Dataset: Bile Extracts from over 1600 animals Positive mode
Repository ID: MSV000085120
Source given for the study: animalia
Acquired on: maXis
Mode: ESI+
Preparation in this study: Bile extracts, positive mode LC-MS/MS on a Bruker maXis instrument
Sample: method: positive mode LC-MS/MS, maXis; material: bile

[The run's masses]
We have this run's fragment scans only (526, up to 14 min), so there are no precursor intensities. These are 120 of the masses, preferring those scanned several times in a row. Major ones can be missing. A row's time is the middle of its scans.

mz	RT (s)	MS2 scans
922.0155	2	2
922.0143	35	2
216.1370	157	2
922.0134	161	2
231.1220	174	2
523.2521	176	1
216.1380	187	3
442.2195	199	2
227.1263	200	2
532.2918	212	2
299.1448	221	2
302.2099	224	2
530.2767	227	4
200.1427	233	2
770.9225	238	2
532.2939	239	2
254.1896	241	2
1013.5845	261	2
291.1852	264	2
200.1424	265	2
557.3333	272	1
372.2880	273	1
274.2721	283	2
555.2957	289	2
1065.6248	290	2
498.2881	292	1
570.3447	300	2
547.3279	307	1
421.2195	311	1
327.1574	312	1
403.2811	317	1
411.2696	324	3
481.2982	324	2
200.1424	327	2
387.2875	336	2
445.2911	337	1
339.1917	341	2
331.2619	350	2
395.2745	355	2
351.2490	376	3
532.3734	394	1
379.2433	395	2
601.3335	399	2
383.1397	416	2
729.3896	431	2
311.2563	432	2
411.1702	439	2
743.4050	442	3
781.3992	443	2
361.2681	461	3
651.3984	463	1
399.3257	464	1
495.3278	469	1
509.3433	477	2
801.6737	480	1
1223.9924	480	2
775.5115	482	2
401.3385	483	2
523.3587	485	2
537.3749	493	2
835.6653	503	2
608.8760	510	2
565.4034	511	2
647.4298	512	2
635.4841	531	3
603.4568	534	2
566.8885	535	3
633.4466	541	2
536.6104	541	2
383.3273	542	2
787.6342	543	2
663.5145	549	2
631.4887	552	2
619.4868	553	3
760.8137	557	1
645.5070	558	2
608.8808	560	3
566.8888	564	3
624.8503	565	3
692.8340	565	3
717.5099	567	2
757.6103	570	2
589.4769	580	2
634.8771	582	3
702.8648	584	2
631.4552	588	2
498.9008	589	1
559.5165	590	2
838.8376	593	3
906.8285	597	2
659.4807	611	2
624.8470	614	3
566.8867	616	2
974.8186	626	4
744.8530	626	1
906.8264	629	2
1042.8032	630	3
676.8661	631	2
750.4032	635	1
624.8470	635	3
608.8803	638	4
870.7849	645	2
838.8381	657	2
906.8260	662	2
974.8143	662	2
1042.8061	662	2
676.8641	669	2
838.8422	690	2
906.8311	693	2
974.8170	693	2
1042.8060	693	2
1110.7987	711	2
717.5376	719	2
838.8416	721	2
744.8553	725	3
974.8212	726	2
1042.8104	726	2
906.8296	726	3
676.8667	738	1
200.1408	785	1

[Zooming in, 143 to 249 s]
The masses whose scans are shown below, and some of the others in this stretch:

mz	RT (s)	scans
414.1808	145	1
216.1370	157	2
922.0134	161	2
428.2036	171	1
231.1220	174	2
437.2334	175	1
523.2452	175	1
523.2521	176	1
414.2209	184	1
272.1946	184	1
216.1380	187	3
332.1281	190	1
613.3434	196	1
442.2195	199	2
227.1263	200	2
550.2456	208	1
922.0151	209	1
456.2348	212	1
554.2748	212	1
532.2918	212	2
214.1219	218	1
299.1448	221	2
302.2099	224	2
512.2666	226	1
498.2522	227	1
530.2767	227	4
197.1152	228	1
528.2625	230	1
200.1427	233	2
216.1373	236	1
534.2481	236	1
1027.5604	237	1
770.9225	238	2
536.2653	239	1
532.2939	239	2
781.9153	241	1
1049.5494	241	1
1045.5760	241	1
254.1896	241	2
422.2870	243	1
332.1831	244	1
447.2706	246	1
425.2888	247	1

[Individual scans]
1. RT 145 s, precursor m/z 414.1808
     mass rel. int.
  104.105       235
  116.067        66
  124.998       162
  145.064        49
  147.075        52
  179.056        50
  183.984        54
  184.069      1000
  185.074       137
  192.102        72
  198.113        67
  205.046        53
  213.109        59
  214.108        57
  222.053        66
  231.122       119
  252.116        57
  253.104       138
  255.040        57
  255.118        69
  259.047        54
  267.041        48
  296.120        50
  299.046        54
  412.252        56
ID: Fragments with one fitting formula: 147.075 C5H11N2O3+, 104.105 C5H14NO+. Often a marker: 104.105 (choline); isomers are possible. No confident formula. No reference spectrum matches.

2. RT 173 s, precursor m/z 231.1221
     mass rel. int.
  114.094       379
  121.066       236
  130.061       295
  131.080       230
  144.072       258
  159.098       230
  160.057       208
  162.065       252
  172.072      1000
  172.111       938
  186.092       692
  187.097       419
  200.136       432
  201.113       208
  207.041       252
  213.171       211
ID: Neutral losses: CH2O to 201.113. No confident formula. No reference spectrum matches.

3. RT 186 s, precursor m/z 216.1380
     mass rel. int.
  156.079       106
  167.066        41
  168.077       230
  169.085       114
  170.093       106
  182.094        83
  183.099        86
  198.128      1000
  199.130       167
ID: Ion formula probably C14H18NO+. Another ion of the same compound would help confirm this. Confidence 0.83.
Assigned peaks: m/z 156.079 C11H10N+ (C3H8O lost); m/z 182.094 C13H12N+; m/z 198.128 C14H16N+ (H2O lost)

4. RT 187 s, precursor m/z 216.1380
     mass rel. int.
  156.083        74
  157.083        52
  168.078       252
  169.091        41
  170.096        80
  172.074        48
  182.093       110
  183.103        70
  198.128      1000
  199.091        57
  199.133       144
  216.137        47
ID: Ion formula probably C14H18NO+. Another ion of the same compound would help confirm this. Confidence 0.87.
Assigned peaks: m/z 170.096 C12H12N+ (C2H6O lost); m/z 198.128 C14H16N+ (H2O lost); m/z 216.137 C14H18NO+ precursor

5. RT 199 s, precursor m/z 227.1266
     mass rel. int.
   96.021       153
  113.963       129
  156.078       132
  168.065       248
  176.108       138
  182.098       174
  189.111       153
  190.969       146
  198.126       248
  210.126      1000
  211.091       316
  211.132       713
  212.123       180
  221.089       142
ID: Ion formula probably C12H19O4+. Another ion of the same compound would help confirm this.

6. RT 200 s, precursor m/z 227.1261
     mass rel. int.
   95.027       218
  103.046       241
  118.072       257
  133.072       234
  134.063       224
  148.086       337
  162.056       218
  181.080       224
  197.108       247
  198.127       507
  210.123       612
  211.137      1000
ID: Ion formula probably C12H19O4+. Another ion of the same compound would help confirm this.

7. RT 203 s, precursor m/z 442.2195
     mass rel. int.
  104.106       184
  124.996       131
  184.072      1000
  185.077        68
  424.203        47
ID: Ion formula probably C18H37NO9P+. Confidence 0.69. Class: Glycerophospholipids.
Chance of each structure for C18H36NO9P [M+H]+: CC(=O)OC(COCCCCCCCC(=O)O)COP(=O)([O-])OCC[N+](C)(C)C (0.13); other (0.87)
Assigned peaks: m/z 104.106 C5H14NO+; m/z 184.072 C5H15NO4P+

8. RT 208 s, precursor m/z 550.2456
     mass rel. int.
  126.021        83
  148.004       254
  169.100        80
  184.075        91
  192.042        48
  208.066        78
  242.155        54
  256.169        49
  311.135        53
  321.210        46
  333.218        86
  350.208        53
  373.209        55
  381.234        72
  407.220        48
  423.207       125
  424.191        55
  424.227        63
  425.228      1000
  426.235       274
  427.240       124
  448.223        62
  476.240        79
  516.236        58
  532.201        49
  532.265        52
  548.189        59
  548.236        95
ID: Ion formula probably C26H41NNaO8S+. Confidence 0.52.
Assigned peaks: m/z 126.021 C2H8NO3S+; m/z 321.210 C16H33O4S+; m/z 425.228 C24H34NaO5+ (C2H7NO3S lost)

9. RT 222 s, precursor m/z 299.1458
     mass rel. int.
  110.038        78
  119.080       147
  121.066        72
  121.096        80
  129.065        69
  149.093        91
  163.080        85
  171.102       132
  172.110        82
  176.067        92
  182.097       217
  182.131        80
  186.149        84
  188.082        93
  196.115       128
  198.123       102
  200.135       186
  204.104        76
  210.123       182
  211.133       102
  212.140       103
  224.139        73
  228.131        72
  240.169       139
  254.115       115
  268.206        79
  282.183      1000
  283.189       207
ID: Fragments with one fitting formula: 121.096 C4H13N2O2+, 119.080 C4H11N2O2+. No confident formula. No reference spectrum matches.

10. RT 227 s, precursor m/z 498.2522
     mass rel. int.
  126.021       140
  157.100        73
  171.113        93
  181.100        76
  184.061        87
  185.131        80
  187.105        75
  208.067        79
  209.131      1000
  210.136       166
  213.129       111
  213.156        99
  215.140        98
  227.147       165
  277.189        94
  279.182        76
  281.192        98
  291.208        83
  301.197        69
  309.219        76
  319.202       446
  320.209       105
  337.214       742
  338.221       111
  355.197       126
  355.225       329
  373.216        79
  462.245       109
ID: Ion formula probably C25H40NO7S+. Confidence 0.62.
Assigned peaks: m/z 126.021 C2H8NO3S+; m/z 157.100 C12H13+; m/z 181.100 C14H13+; m/z 184.061 C8H10NO4+; m/z 185.131 C14H17+; m/z 209.131 C16H17+; m/z 227.147 C13H23OS+; m/z 279.182 C13H27O6+; m/z 291.208 C22H27+; m/z 309.219 C22H29O+; m/z 319.202 C23H27O+; m/z 320.209 C15H30NO6+ (C10H10OS lost); m/z 337.214 C23H29O2+; m/z 355.225 C23H31O3+; m/z 373.216 C23H33O2S+ (C2H7NO5 lost); m/z 462.245 C25H36NO7+

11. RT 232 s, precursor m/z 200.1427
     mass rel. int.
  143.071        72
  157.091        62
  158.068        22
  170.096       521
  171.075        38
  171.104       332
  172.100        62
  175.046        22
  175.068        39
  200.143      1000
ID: Ion formula probably C14H18N+. Confidence 0.53.
Chance of each structure for C14H17N [M+H]+: 6-butan-2-yl-2-methylquinoline, CCC(C)c1ccc2nc(C)ccc2c1 (0.13); 2-butan-2-yl-4-methylquinoline, CCC(C)c1cc(C)c2ccccc2n1 (0.07); other (0.80)
Assigned peaks: m/z 170.096 C12H12N+ (C2H6 lost); m/z 200.143 C14H18N+ precursor

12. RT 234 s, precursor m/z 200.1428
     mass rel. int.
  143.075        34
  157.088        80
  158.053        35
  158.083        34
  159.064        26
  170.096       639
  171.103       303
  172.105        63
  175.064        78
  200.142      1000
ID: Likely formula C14H17N ([M+H]+, ion C14H18N+). This scan alone may not settle the call. Confidence 0.83.
Assigned peaks: m/z 170.096 C12H12N+ (C2H6 lost); m/z 200.142 C14H18N+ precursor

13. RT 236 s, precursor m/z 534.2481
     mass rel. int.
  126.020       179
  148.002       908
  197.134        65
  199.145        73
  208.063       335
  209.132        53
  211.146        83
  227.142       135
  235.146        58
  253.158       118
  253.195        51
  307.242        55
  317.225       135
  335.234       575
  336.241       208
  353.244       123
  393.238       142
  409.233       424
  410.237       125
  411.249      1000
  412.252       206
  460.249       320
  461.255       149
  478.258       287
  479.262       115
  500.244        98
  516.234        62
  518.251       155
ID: Likely formula C26H41NO7S ([M+Na]+, ion C26H41NNaO7S+). Confidence 0.85. Class: Steroids and steroid derivatives.
Chance of each structure for C26H41NO7S [M+Na]+: CC(CCC(=O)NCCS(=O)(=O)O)C1CCC2C3C(O)CC4CC(=O)CCC4(C)C3CC(=O)C12C (in silico) (0.14); other (0.86)
Assigned peaks: m/z 126.020 C2H8NO3S+; m/z 208.063 C7H14NO4S+; m/z 393.238 C24H34NaO3+ (C2H7NO4S lost); m/z 409.233 C24H34NaO4+ (C2H7NO3S lost); m/z 460.249 C24H39NNaO4S+ (C2H2O3 lost); m/z 516.234 C26H39NNaO6S+ (H2O lost)

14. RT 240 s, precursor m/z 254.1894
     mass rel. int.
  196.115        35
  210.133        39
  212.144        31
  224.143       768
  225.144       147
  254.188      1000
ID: Likely formula C16H25N ([M+Na]+, ion C16H25NNa+). Another ion of the same compound would help confirm this. Confidence 0.78.
Assigned peaks: m/z 224.143 C14H19NNa+ (C2H6 lost); m/z 254.188 C16H25NNa+ precursor

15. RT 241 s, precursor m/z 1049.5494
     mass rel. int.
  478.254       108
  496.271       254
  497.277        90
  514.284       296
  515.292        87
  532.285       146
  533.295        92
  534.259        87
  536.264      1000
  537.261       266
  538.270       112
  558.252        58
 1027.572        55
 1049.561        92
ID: Composition C52H86N2NaO14S2+; not identified further. Much of the strong signal is not assigned to this ion.

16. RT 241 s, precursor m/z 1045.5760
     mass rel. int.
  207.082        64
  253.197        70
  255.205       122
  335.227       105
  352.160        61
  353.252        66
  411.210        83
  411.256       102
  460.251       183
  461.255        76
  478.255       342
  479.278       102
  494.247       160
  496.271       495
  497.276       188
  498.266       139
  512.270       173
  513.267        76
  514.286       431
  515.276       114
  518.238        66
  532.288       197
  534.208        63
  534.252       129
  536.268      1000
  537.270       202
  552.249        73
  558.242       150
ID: Ion formula probably C52H89N2O15S2+. Another ion of the same compound would help confirm this. Confidence 0.65.
Assigned peaks: m/z 253.197 C16H29S+; m/z 255.205 C14H27N2O2+

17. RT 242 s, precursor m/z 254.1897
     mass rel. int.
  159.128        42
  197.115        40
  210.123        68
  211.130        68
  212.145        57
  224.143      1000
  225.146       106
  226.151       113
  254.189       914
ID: Ion formula probably C16H25NNa+. Another ion of the same compound would help confirm this.

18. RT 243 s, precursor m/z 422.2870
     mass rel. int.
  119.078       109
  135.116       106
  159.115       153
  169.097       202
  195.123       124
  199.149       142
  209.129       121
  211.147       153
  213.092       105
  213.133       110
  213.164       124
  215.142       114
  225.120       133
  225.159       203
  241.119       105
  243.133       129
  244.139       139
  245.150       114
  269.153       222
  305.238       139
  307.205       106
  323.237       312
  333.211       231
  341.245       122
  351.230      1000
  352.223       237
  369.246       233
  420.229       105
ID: Ion formula probably C24H40NO5+.

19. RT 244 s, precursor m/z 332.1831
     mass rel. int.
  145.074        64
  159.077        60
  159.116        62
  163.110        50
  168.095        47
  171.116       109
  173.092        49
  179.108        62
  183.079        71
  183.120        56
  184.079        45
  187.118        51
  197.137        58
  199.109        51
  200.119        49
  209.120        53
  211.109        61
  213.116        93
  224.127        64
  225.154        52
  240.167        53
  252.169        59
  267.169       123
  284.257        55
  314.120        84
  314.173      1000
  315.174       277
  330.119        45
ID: Neutral losses: H2O to 314.173. Ranked ion formulas (unconfirmed): C17H27NNaO4+, score 0.12. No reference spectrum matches.

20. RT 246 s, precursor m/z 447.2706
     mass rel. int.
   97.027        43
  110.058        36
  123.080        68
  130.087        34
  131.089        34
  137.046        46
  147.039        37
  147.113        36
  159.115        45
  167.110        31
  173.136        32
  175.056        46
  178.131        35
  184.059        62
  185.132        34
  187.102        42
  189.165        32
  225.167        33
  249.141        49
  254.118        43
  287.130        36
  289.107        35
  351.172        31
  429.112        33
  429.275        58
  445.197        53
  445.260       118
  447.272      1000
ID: Ion formula probably C26H39O6+. Another ion of the same compound would help confirm this.

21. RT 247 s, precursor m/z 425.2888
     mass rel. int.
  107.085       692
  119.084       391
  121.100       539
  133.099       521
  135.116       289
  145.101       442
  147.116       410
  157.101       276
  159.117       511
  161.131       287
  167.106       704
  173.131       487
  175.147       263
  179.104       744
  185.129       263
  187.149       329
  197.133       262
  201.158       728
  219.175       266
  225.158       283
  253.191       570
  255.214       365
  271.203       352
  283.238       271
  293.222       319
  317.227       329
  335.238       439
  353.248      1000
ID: Ion formula probably C24H41O6+. Confidence 0.83.
Assigned peaks: m/z 107.085 C8H11+; m/z 121.100 C9H13+; m/z 135.116 C10H15+; m/z 145.101 C11H13+; m/z 147.116 C11H15+; m/z 157.101 C12H13+; m/z 159.117 C12H15+; m/z 161.131 C12H17+; m/z 167.106 C10H15O2+; m/z 173.131 C13H17+; m/z 175.147 C13H19+; m/z 187.149 C14H19+; m/z 197.133 C15H17+; m/z 219.175 C15H23O+; m/z 335.238 C24H31O+; m/z 353.248 C24H33O2+

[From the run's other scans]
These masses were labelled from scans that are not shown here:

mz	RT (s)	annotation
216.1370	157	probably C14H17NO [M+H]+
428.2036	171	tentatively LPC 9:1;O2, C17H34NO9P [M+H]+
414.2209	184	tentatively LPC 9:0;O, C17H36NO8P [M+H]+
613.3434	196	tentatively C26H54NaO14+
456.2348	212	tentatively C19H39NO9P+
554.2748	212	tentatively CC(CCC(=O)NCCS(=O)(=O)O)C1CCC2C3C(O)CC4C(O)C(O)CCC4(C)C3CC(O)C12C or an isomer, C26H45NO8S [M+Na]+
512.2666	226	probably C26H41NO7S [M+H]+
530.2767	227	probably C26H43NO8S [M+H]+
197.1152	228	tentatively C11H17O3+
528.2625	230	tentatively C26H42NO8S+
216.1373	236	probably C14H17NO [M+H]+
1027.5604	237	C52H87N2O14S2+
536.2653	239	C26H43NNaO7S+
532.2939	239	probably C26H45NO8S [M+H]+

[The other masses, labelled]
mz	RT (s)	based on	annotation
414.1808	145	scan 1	unassigned
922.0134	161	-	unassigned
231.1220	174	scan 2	unassigned
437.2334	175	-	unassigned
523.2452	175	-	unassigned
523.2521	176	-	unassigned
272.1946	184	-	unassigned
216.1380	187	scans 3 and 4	tentatively C14H18NO+
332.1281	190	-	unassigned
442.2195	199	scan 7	tentatively C18H37NO9P+
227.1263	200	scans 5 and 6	tentatively C12H19O4+
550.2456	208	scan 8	tentatively C26H41NNaO8S+
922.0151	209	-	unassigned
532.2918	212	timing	probably [M+H]+ of the molecule that gives 554.2748 (C26H45NO8S)
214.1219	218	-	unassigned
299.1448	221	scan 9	unassigned
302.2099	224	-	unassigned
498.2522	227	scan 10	tentatively C25H40NO7S+
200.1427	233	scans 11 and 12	probably C14H17N [M+H]+
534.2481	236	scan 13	probably C26H41NO7S [M+Na]+
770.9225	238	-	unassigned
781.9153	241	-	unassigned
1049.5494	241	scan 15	probably C52H86N2NaO14S2+ (the spectrum may be mixed)
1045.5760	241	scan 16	tentatively C52H89N2O15S2+
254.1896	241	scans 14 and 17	probably C16H25N [M+Na]+
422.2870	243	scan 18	tentatively C24H40NO5+
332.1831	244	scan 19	unassigned
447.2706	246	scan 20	tentatively C26H39O6+
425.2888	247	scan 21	tentatively C24H41O6+

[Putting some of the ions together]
- At 212 s, 2 masses probably come from one molecule, tentatively CC(CCC(=O)NCCS(=O)(=O)O)C1CCC2C3C(O)CC4C(O)C(O)CCC4(C)C3CC(O)C12C or an isomer (C26H45NO8S): 554.2748 [M+Na]+ and 532.2918 [M+H]+.